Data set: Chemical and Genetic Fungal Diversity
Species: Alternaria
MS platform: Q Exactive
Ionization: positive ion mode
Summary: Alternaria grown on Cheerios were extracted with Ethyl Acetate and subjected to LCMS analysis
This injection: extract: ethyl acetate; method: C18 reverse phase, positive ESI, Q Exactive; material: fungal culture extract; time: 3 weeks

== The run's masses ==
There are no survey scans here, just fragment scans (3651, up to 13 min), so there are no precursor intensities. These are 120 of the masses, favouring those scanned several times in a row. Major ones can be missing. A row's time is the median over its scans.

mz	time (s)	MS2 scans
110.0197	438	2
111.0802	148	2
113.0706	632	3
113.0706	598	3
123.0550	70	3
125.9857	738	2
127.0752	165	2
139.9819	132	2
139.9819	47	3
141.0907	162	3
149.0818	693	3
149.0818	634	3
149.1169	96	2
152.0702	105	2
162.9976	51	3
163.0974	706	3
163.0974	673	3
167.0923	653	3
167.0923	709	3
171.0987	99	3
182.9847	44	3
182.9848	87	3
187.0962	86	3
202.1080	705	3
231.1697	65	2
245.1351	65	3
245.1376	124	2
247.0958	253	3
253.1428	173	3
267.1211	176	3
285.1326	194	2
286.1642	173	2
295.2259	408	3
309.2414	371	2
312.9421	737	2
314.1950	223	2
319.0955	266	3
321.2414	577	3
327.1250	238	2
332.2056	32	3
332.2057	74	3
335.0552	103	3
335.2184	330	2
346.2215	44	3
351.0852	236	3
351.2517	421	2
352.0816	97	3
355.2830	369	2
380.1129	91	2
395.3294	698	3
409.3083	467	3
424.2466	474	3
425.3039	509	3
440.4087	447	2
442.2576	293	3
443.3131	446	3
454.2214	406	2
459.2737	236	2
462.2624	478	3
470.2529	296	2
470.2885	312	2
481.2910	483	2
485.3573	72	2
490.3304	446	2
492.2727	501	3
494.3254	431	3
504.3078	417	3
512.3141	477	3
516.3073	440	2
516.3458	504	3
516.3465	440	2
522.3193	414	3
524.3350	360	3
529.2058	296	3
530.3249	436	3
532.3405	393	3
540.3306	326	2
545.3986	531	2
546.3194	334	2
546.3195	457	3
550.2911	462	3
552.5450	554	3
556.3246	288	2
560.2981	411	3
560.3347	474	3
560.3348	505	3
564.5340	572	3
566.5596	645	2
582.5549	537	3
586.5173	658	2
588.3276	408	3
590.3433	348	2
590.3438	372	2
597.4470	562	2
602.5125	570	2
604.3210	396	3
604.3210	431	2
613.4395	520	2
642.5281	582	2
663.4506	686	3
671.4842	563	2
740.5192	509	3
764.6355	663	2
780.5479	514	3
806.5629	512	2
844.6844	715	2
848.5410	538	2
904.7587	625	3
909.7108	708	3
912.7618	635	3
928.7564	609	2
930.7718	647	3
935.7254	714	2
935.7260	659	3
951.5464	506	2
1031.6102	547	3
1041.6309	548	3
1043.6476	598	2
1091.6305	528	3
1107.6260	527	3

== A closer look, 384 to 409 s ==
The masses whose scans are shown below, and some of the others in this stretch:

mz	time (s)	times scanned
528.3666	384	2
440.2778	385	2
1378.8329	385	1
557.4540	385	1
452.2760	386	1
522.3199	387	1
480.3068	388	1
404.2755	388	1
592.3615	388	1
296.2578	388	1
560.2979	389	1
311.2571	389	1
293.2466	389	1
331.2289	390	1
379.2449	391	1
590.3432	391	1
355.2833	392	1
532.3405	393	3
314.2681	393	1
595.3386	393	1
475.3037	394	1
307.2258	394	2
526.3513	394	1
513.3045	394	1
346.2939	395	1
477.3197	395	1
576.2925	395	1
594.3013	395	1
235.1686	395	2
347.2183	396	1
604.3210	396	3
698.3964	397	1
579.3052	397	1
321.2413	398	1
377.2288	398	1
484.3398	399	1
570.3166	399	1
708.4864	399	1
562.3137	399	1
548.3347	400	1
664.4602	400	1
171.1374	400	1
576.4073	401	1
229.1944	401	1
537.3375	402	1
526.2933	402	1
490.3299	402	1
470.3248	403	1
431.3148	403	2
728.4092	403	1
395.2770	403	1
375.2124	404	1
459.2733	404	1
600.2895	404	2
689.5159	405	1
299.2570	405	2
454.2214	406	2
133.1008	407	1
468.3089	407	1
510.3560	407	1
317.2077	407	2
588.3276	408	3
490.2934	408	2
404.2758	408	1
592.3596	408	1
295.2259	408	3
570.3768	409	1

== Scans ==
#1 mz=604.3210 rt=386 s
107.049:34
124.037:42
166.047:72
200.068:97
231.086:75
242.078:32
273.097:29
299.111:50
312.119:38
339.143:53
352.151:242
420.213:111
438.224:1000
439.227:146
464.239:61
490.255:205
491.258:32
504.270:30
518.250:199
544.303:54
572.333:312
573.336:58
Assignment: Tentative formulas, best first: C29H51NO10P+, score 0.52; C31H46N3O9+, score 0.37. If right, neutral C29H50NO10P, [M+H]+. Under C29H51NO10P+: fragments: 544.303 C27H47NO8P+, 518.250 C24H41NO9P+, 490.255 C23H41NO8P+, 464.239 C21H39NO8P+, 438.224 C19H37NO8P+, 420.213 C19H35NO7P+, 352.151 C14H27NO7P+, 339.143 C17H23O7+, 299.111 C14H19O7+, 231.086 C10H15O6+, 200.068 C5H15NO5P+.

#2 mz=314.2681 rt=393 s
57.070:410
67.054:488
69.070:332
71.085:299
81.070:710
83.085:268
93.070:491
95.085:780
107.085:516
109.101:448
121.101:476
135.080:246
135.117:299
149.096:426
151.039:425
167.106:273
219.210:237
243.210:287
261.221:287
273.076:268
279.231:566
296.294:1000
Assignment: Ion C18H36NO3+, likely [M+NH4]+ of C18H32O3; structure open.
Peaks: m/z 57.070 C4H9+; m/z 67.054 C5H7+; m/z 69.070 C5H9+; m/z 71.085 C5H11+; m/z 81.070 C6H9+; m/z 83.085 C6H11+; m/z 93.070 C7H9+; m/z 95.085 C7H11+; m/z 107.085 C8H11+; m/z 109.101 C8H13+; m/z 135.080 C9H11O+; m/z 135.117 C10H15+; m/z 149.096 C10H13O+; m/z 167.106 C10H15O2+; m/z 219.210 C16H27+; m/z 243.210 C18H27+; m/z 261.221 C18H29O+; m/z 279.231 C18H31O2+

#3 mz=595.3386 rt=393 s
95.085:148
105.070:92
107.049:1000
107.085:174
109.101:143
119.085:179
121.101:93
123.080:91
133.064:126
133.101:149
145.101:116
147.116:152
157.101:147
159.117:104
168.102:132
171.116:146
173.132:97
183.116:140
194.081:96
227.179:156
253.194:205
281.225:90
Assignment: Small ions: 173.132 C13H17+, 171.116 C13H15+, 159.117 C12H15+, 157.101 C12H13+, 145.101 C11H13+, 123.080 C8H11O+, 119.085 C9H11+, 109.101 C8H13+, 107.085 C8H11+, 107.049 C7H7O+, 105.070 C8H9+, 95.085 C7H11+.

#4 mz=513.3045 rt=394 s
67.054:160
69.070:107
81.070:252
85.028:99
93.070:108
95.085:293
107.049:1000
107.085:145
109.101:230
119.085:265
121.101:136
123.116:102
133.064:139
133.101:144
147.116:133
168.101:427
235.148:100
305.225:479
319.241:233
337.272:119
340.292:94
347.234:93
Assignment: Tentative composition C27H45O9+.
Peaks: m/z 67.054 C5H7+; m/z 69.070 C5H9+; m/z 81.070 C6H9+; m/z 85.028 C4H5O2+; m/z 93.070 C7H9+; m/z 95.085 C7H11+; m/z 107.049 C7H7O+; m/z 107.085 C8H11+; m/z 109.101 C8H13+; m/z 119.085 C9H11+; m/z 123.116 C9H15+; m/z 133.064 C9H9O+; m/z 235.148 C18H19+; m/z 319.241 C24H31+; m/z 337.272 C21H37O3+

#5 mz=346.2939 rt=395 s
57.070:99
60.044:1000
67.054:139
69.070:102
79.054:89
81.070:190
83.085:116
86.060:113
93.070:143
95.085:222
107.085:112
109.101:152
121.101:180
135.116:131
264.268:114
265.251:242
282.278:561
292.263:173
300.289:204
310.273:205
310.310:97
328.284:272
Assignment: [M+H]+ of C19H39NO4; a weak lead is N-[(2S,3S,4R)-1,3,4-trihydroxyoctadecan-2-yl]formamide, CCCCCCCCCCCCCCC(O)C(O)C(CO)NC=O or something close to it.
Ranked candidates for C19H39NO4 [M+H]+: N-[(2S,3S,4R)-1,3,4-trihydroxyoctadecan-2-yl]formamide, CCCCCCCCCCCCCCC(O)C(O)C(CO)NC=O: 11%; something else: 89%
Peaks: m/z 57.070 C4H9+; m/z 60.044 C2H6NO+; m/z 67.054 C5H7+; m/z 69.070 C5H9+; m/z 79.054 C6H7+; m/z 81.070 C6H9+; m/z 83.085 C6H11+; m/z 86.060 C4H8NO+; m/z 93.070 C7H9+; m/z 95.085 C7H11+; m/z 107.085 C8H11+; m/z 109.101 C8H13+; m/z 135.116 C10H15+; m/z 264.268 C18H34N+; m/z 265.251 C18H33O+; m/z 282.278 C18H36NO+; m/z 292.263 C19H34NO+; m/z 300.289 C18H38NO2+; m/z 310.273 C19H36NO2+; m/z 328.284 C19H38NO3+

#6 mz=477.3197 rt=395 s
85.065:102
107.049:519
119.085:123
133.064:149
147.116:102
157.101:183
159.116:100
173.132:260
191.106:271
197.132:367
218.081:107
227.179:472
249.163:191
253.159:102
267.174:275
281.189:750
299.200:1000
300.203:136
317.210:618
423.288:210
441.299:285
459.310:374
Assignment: Ion C28H45O6+, likely [M+H]+ of C28H44O6; structure open. Class: Steroids and steroid derivatives.
Peaks: m/z 85.065 C5H9O+; m/z 107.049 C7H7O+; m/z 119.085 C9H11+; m/z 133.064 C9H9O+; m/z 157.101 C12H13+; m/z 159.116 C12H15+; m/z 173.132 C13H17+; m/z 191.106 C12H15O2+; m/z 197.132 C15H17+; m/z 227.179 C17H23+; m/z 249.163 C19H21+; m/z 253.159 C18H21O+; m/z 299.200 C20H27O2+; m/z 317.210 C20H29O3+; m/z 423.288 C28H39O3+; m/z 441.299 C28H41O4+; m/z 459.310 C28H43O5+

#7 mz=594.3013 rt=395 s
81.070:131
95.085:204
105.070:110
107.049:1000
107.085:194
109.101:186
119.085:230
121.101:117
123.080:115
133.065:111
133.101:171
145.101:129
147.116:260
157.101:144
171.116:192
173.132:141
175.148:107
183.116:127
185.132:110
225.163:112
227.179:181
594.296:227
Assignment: Tentative formulas, best first: C27H49NO11P+, score 0.58. Under C27H49NO11P+: assigned product ions: 227.179 C17H23+, 225.163 C17H21+, 185.132 C14H17+, 183.116 C14H15+, 175.148 C13H19+, 173.132 C13H17+, 171.116 C13H15+, 157.101 C12H13+, 145.101 C11H13+, 133.065 C9H9O+, 123.080 C8H11O+, 119.085 C9H11+, 109.101 C8H13+, 107.085 C8H11+, 107.049 C7H7O+, 105.070 C8H9+, 95.085 C7H11+, 81.070 C6H9+.

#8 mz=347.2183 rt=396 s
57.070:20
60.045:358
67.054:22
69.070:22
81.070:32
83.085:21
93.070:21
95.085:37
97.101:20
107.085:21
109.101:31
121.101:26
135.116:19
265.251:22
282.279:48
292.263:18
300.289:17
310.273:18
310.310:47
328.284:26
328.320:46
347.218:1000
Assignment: Tentative composition C19H32NaO4+. This ion alone may not settle the call.

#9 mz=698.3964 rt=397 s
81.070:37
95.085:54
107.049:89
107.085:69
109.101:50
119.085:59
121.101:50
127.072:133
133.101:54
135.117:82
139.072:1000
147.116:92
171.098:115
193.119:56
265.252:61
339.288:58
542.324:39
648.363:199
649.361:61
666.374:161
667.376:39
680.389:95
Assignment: Tentative formulas, best first: C34H62NNaO10P+, score 0.34. Small ions: 135.117 C10H15+, 119.085 C9H11+, 107.085 C8H11+, 107.049 C7H7O+, 95.085 C7H11+.

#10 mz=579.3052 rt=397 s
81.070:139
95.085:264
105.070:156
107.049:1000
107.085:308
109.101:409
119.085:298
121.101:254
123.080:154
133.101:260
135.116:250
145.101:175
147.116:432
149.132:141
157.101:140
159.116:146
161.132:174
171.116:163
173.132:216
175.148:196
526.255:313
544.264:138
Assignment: Tentative composition C33H43N2O7+. This scan alone may not settle the call.
Peaks: m/z 81.070 C6H9+; m/z 95.085 C7H11+; m/z 105.070 C8H9+; m/z 107.049 C7H7O+; m/z 107.085 C8H11+; m/z 109.101 C8H13+; m/z 119.085 C9H11+; m/z 123.080 C8H11O+; m/z 135.116 C10H15+; m/z 145.101 C11H13+; m/z 149.132 C11H17+; m/z 157.101 C12H13+; m/z 159.116 C12H15+; m/z 161.132 C12H17+; m/z 171.116 C13H15+; m/z 173.132 C13H17+; m/z 175.148 C13H19+

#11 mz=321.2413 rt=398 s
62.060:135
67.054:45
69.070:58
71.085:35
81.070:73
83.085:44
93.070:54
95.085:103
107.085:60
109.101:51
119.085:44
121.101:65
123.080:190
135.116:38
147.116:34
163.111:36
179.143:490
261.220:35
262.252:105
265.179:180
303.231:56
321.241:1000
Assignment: Tentatively the lipid FA 20:4;O (C20H32O3, [M+H]+).
Peaks: m/z 67.054 C5H7+; m/z 69.070 C5H9+; m/z 71.085 C5H11+; m/z 81.070 C6H9+; m/z 83.085 C6H11+; m/z 93.070 C7H9+; m/z 95.085 C7H11+; m/z 107.085 C8H11+; m/z 109.101 C8H13+; m/z 119.085 C9H11+; m/z 123.080 C8H11O+; m/z 135.116 C10H15+; m/z 163.111 C11H15O+; m/z 179.143 C12H19O+; m/z 261.220 C18H29O+; m/z 265.179 C16H25O3+; m/z 303.231 C20H31O2+; m/z 321.241 C20H33O3+ (precursor)

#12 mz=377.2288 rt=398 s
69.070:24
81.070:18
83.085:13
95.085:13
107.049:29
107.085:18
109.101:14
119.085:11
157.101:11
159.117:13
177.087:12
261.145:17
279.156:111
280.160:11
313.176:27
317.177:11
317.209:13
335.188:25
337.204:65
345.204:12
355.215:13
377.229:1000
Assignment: Ion C20H34NaO5+, likely [M+Na]+ of C20H34O5; structure open.
Ranked candidates for C20H34O5 [M+Na]+: CCC1OC(=O)C(C)=CC(C)C(O)C(C)CCC(=O)C(C)C(O)C1C: 7%; CCC1OC(=O)C(C)C(O)C(C)C(O)C(C)CCC(=O)C(C)=CC1C: 6%; something else: 87%
Peaks: m/z 69.070 C5H9+; m/z 81.070 C6H9+; m/z 83.085 C6H11+; m/z 95.085 C7H11+; m/z 107.049 C7H7O+; m/z 107.085 C8H11+; m/z 109.101 C8H13+; m/z 119.085 C9H11+; m/z 157.101 C12H13+; m/z 159.117 C12H15+; m/z 177.087 C9H14NaO2+; m/z 261.145 C14H22NaO3+; m/z 279.156 C14H24NaO4+; m/z 317.209 C20H29O3+; m/z 345.204 C19H30NaO4+; m/z 377.229 C20H34NaO5+ (precursor)

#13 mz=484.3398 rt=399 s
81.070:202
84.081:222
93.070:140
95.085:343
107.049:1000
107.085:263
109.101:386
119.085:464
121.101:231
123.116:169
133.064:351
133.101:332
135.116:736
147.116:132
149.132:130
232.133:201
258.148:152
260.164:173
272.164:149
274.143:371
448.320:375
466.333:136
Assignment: Level 4: C30H46NO4+.
Peaks: m/z 81.070 C6H9+; m/z 84.081 C5H10N+; m/z 93.070 C7H9+; m/z 95.085 C7H11+; m/z 107.049 C7H7O+; m/z 107.085 C8H11+; m/z 109.101 C8H13+; m/z 119.085 C9H11+; m/z 123.116 C9H15+; m/z 133.064 C9H9O+; m/z 135.116 C10H15+; m/z 149.132 C11H17+; m/z 232.133 C14H18NO2+; m/z 258.148 C16H20NO2+; m/z 260.164 C16H22NO2+; m/z 272.164 C17H22NO2+; m/z 274.143 C16H20NO3+; m/z 448.320 C30H42NO2+

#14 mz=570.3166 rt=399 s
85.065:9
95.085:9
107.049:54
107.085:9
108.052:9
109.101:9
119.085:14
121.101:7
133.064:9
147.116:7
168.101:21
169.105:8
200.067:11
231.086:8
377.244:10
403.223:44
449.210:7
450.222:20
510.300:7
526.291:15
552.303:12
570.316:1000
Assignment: Tentative formulas, best first: C31H44N3O7+, score 0.23. Small ions: 119.085 C9H11+, 109.101 C8H13+, 107.085 C8H11+, 107.049 C7H7O+, 95.085 C7H11+, 85.065 C5H9O+.

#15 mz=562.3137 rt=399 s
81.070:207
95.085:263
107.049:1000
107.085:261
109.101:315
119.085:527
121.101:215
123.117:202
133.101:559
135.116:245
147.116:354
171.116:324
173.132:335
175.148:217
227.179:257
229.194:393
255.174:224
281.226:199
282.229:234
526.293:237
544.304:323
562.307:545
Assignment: Tentative formulas, best first: C34H44NO6+, score 0.86; C26H48N3O8S+, score 0.10. Under C34H44NO6+: fragment formulas: 544.304 C34H42NO5+, 526.293 C34H40NO4+, 281.226 C21H29+, 255.174 C18H23O+, 229.194 C17H25+, 227.179 C17H23+, 175.148 C13H19+, 173.132 C13H17+, 171.116 C13H15+, 135.116 C10H15+, 123.117 C9H15+, 119.085 C9H11+, 109.101 C8H13+, 107.085 C8H11+, 107.049 C7H7O+, 95.085 C7H11+, 81.070 C6H9+. Mass differences fit H2O to 544.304, 2 H2O to 526.293.

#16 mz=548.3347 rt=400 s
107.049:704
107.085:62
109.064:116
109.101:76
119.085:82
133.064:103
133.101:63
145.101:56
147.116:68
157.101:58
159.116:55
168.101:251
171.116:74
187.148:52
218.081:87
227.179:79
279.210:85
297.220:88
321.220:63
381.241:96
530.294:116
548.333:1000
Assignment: Tentative formulas, best first: C34H46NO5+, score 0.58. Under C34H46NO5+: assigned ions: 381.241 C25H33O3+, 321.220 C23H29O+, 297.220 C21H29O+, 279.210 C21H27+, 227.179 C17H23+, 218.081 C12H12NO3+, 187.148 C14H19+, 171.116 C13H15+, 168.101 C9H14NO2+, 159.116 C12H15+, 157.101 C12H13+, 145.101 C11H13+, 133.064 C9H9O+, 119.085 C9H11+, 109.101 C8H13+, 109.064 C7H9O+, 107.085 C8H11+, 107.049 C7H7O+.

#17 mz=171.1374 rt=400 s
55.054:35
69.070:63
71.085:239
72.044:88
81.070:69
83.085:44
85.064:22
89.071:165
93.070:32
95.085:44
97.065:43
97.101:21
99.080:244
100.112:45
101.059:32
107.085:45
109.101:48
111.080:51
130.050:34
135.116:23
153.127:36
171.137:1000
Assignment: Ion C10H19O2+, likely [M+H]+ of C10H18O2; structure open.
Ranked candidates for C10H18O2 [M+H]+: 3-methylnonane-2,4-dione, CCCCCC(=O)C(C)C(C)=O: 12%; something else: 88%
Peaks: m/z 55.054 C4H7+; m/z 69.070 C5H9+; m/z 71.085 C5H11+; m/z 81.070 C6H9+; m/z 83.085 C6H11+; m/z 85.064 C5H9O+; m/z 93.070 C7H9+; m/z 95.085 C7H11+; m/z 97.065 C6H9O+; m/z 97.101 C7H13+; m/z 99.080 C6H11O+; m/z 101.059 C5H9O2+; m/z 107.085 C8H11+; m/z 109.101 C8H13+; m/z 111.080 C7H11O+; m/z 135.116 C10H15+; m/z 153.127 C10H17O+; m/z 171.137 C10H19O2+ (precursor)

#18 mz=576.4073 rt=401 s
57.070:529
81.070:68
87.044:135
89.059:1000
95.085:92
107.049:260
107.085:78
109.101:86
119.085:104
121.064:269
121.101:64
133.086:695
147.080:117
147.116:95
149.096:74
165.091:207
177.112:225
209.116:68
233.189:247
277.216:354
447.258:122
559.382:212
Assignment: [M+NH4]+ of C30H54O9; a weak lead is Anapoe-X-114, CC(C)(C)CC(C)(C)c1ccc(OCCOCCOCCOCCOCCOCCOCCOCCO)cc1 or something close to it.
Ranked candidates for C30H54O9 [M+NH4]+: Anapoe-X-114, CC(C)(C)CC(C)(C)c1ccc(OCCOCCOCCOCCOCCOCCOCCOCCO)cc1: 41%; CCCCCCCCc1ccc(OCCOCCOCCOCCOCCOCCOCCOCCO)cc1: 9%; something else: 50%
Peaks: m/z 57.070 C4H9+; m/z 81.070 C6H9+; m/z 87.044 C4H7O2+; m/z 89.059 C4H9O2+; m/z 95.085 C7H11+; m/z 107.049 C7H7O+; m/z 107.085 C8H11+; m/z 109.101 C8H13+; m/z 119.085 C9H11+; m/z 121.064 C8H9O+; m/z 147.080 C10H11O+; m/z 149.096 C10H13O+; m/z 165.091 C10H13O2+; m/z 177.112 C8H17O4+; m/z 209.116 C12H17O3+; m/z 233.189 C16H25O+; m/z 277.216 C18H29O2+; m/z 447.258 C22H39O9+; m/z 559.382 C30H55O9+

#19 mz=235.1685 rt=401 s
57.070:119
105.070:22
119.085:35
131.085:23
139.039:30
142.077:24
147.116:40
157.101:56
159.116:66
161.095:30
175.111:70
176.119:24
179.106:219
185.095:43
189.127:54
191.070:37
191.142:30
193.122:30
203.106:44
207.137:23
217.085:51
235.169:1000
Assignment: Ion C15H23O2+, likely [M+H]+ of C15H22O2; structure open.
Ranked candidates for C15H22O2 [M+H]+: 3,5-Ditert-butyl-4-hydroxybenzaldehyde, CC(C)(C)c1cc(C=O)cc(C(C)(C)C)c1O: 25%; 2-(2,6-ditert-butylpyran-4-ylidene)acetaldehyde, CC(C)(C)C1=CC(=CC=O)C=C(C(C)(C)C)O1: 3%; something else: 72%
Peaks: m/z 57.070 C4H9+; m/z 105.070 C8H9+; m/z 119.085 C9H11+; m/z 131.085 C10H11+; m/z 157.101 C12H13+; m/z 159.116 C12H15+; m/z 161.095 C11H13O+; m/z 175.111 C12H15O+; m/z 176.119 C12H16O+•; m/z 179.106 C11H15O2+; m/z 189.127 C13H17O+; m/z 191.142 C13H19O+; m/z 193.122 C12H17O2+; m/z 207.137 C13H19O2+; m/z 235.169 C15H23O2+ (precursor)

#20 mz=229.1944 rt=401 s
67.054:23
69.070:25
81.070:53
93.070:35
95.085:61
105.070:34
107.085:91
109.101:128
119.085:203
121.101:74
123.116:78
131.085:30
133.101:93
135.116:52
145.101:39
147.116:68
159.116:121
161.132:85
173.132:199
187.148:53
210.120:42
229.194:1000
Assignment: Composition C17H25+; not identified further. May be an in-source fragment.
Peaks: m/z 67.054 C5H7+; m/z 69.070 C5H9+; m/z 81.070 C6H9+; m/z 93.070 C7H9+; m/z 95.085 C7H11+; m/z 105.070 C8H9+; m/z 107.085 C8H11+; m/z 109.101 C8H13+; m/z 119.085 C9H11+; m/z 123.116 C9H15+; m/z 131.085 C10H11+; m/z 135.116 C10H15+; m/z 145.101 C11H13+; m/z 159.116 C12H15+; m/z 161.132 C12H17+; m/z 173.132 C13H17+; m/z 187.148 C14H19+; m/z 229.194 C17H25+ (precursor)

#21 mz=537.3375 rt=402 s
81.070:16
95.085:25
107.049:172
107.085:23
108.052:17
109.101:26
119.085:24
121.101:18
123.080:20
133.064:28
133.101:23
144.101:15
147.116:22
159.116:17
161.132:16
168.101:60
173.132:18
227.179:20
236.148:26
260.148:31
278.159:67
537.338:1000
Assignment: Tentatively CC(C)(C)CC(C)(C)c1ccc(OCCOCCOCCOCCOCCOCCOCCO)cc1 (C28H50O8, [M+Na]+). This ion alone may not settle the call.
Peaks: m/z 81.070 C6H9+; m/z 95.085 C7H11+; m/z 107.049 C7H7O+; m/z 107.085 C8H11+; m/z 109.101 C8H13+; m/z 119.085 C9H11+; m/z 123.080 C8H11O+; m/z 133.064 C9H9O+; m/z 159.116 C12H15+; m/z 161.132 C12H17+; m/z 173.132 C13H17+; m/z 227.179 C17H23+; m/z 537.338 C28H50NaO8+ (precursor)

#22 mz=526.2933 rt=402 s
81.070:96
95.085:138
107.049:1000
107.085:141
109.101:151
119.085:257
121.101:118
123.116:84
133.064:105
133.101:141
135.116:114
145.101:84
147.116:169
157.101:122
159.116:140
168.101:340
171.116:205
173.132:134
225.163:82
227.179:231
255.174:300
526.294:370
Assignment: Composition C34H40NO4+; not identified further.
Peaks: m/z 81.070 C6H9+; m/z 95.085 C7H11+; m/z 107.049 C7H7O+; m/z 107.085 C8H11+; m/z 109.101 C8H13+; m/z 119.085 C9H11+; m/z 123.116 C9H15+; m/z 133.064 C9H9O+; m/z 135.116 C10H15+; m/z 145.101 C11H13+; m/z 157.101 C12H13+; m/z 159.116 C12H15+; m/z 168.101 C9H14NO2+; m/z 171.116 C13H15+; m/z 173.132 C13H17+; m/z 225.163 C17H21+; m/z 227.179 C17H23+; m/z 255.174 C18H23O+; m/z 526.294 C34H40NO4+ (precursor)

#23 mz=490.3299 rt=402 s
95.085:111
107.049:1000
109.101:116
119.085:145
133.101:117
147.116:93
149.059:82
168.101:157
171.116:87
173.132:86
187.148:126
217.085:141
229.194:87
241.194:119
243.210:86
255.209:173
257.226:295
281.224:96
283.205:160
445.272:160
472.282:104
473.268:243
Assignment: Tentative composition C32H44NO3+. This ion alone may not settle the call.
Peaks: m/z 95.085 C7H11+; m/z 107.049 C7H7O+; m/z 109.101 C8H13+; m/z 119.085 C9H11+; m/z 149.059 C9H9O2+; m/z 168.101 C9H14NO2+; m/z 171.116 C13H15+; m/z 173.132 C13H17+; m/z 187.148 C14H19+; m/z 217.085 C13H13O3+; m/z 229.194 C17H25+; m/z 241.194 C18H25+; m/z 243.210 C18H27+; m/z 257.226 C19H29+; m/z 283.205 C20H27O+; m/z 445.272 C30H37O3+

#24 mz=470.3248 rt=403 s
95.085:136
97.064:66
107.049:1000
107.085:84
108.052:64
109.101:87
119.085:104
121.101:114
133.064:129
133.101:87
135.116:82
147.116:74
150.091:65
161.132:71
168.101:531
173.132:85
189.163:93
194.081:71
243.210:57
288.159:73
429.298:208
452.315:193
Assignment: Composition C29H44NO4+; not identified further.
Peaks: m/z 95.085 C7H11+; m/z 97.064 C6H9O+; m/z 107.049 C7H7O+; m/z 107.085 C8H11+; m/z 109.101 C8H13+; m/z 119.085 C9H11+; m/z 133.064 C9H9O+; m/z 135.116 C10H15+; m/z 150.091 C9H12NO+; m/z 161.132 C12H17+; m/z 168.101 C9H14NO2+; m/z 173.132 C13H17+; m/z 189.163 C14H21+; m/z 194.081 C10H12NO3+; m/z 243.210 C18H27+; m/z 288.159 C17H22NO3+; m/z 429.298 C27H41O4+; m/z 452.315 C29H42NO3+

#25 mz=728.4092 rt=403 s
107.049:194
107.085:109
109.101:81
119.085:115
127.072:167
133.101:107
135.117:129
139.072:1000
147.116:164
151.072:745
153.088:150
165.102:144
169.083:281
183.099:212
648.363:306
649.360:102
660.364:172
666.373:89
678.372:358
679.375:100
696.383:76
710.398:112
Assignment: C38H53F3N7O4+ fits the precursor's mass; [M+H]+ of C38H52F3N7O4. Structure not assigned.
Peaks: m/z 107.049 C7H7O+; m/z 107.085 C8H11+; m/z 109.101 C8H13+; m/z 119.085 C9H11+; m/z 135.117 C10H15+; m/z 165.102 C9H13N2O+; m/z 649.360 C37H46F3N5O2+•; m/z 660.364 C37H45F3N7O+; m/z 678.372 C37H47F3N7O2+; m/z 696.383 C37H49F3N7O3+; m/z 710.398 C38H51F3N7O3+

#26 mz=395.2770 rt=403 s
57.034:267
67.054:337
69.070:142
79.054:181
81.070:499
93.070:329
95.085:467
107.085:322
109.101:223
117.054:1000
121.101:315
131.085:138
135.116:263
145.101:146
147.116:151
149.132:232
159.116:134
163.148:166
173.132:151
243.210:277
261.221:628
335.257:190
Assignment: Ion C23H39O5+, likely [M+H]+ of C23H38O5; structure open. Class: Glycerolipids.
Peaks: m/z 57.034 C3H5O+; m/z 67.054 C5H7+; m/z 69.070 C5H9+; m/z 79.054 C6H7+; m/z 81.070 C6H9+; m/z 93.070 C7H9+; m/z 95.085 C7H11+; m/z 107.085 C8H11+; m/z 109.101 C8H13+; m/z 117.054 C5H9O3+; m/z 131.085 C10H11+; m/z 135.116 C10H15+; m/z 145.101 C11H13+; m/z 149.132 C11H17+; m/z 159.116 C12H15+; m/z 163.148 C12H19+; m/z 173.132 C13H17+; m/z 243.210 C18H27+; m/z 261.221 C18H29O+; m/z 335.257 C21H35O3+

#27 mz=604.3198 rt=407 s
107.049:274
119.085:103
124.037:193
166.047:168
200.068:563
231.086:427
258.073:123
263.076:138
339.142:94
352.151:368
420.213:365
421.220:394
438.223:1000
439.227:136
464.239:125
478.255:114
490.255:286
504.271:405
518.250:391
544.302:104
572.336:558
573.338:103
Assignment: Small ions: 119.085 C9H11+, 107.049 C7H7O+.

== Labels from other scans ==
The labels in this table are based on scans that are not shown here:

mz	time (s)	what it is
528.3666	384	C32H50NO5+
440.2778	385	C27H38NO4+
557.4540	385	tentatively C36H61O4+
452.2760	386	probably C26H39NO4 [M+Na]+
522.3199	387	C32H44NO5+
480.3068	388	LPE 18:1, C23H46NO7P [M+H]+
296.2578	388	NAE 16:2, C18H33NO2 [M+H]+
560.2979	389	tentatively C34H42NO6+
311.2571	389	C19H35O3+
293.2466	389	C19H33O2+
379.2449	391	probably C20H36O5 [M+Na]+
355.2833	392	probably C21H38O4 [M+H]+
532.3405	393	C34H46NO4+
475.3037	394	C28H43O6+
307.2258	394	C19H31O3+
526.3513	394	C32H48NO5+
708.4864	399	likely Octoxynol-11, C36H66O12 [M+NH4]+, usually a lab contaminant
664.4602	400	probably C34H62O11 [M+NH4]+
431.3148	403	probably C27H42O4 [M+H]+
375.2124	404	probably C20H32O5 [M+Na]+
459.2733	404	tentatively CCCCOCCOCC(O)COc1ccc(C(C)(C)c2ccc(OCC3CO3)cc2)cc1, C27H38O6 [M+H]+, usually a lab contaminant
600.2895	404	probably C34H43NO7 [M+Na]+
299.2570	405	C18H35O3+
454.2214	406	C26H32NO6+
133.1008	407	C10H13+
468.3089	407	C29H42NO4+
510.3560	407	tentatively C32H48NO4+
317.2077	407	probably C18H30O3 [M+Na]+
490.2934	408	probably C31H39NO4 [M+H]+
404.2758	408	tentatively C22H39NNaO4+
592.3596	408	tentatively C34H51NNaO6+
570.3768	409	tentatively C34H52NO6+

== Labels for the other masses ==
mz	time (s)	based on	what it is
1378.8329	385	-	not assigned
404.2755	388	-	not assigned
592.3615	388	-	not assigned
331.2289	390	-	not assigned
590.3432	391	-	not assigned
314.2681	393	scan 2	probably C18H32O3 [M+NH4]+
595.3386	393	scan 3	not assigned
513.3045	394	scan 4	tentatively C27H45O9+
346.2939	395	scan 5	tentatively N-[(2S,3S,4R)-1,3,4-trihydroxyoctadecan-2-yl]formamide or an isomer, C19H39NO4 [M+H]+
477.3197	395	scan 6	probably C28H44O6 [M+H]+
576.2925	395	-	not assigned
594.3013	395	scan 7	not assigned
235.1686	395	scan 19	probably C15H22O2 [M+H]+
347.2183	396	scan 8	tentatively C19H32NaO4+
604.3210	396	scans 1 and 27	not assigned
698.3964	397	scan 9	not assigned
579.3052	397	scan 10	tentatively C33H43N2O7+
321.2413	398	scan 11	tentatively FA 20:4;O, C20H32O3 [M+H]+
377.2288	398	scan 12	probably C20H34O5 [M+Na]+
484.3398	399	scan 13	C30H46NO4+
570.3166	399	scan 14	not assigned
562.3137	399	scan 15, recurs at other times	not assigned (perhaps background, or a peak's tail)
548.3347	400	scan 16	not assigned
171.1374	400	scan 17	probably C10H18O2 [M+H]+
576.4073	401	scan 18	tentatively Anapoe-X-114 or an isomer, C30H54O9 [M+NH4]+, usually a lab contaminant
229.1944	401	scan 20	C17H25+
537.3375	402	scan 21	tentatively CC(C)(C)CC(C)(C)c1ccc(OCCOCCOCCOCCOCCOCCOCCO)cc1, C28H50O8 [M+Na]+, usually a lab contaminant
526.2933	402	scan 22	C34H40NO4+
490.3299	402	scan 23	tentatively C32H44NO3+
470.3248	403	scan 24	C29H44NO4+
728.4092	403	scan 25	probably C38H52F3N7O4 [M+H]+
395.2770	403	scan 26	probably C23H38O5 [M+H]+
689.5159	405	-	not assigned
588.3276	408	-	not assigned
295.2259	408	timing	probably [M+H]+ of the molecule that gives 317.2077 (C18H30O3)

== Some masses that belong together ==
- At 407 s, 2 masses probably come from one molecule, C18H30O3: 317.2077 [M+Na]+ and 295.2259 [M+H]+.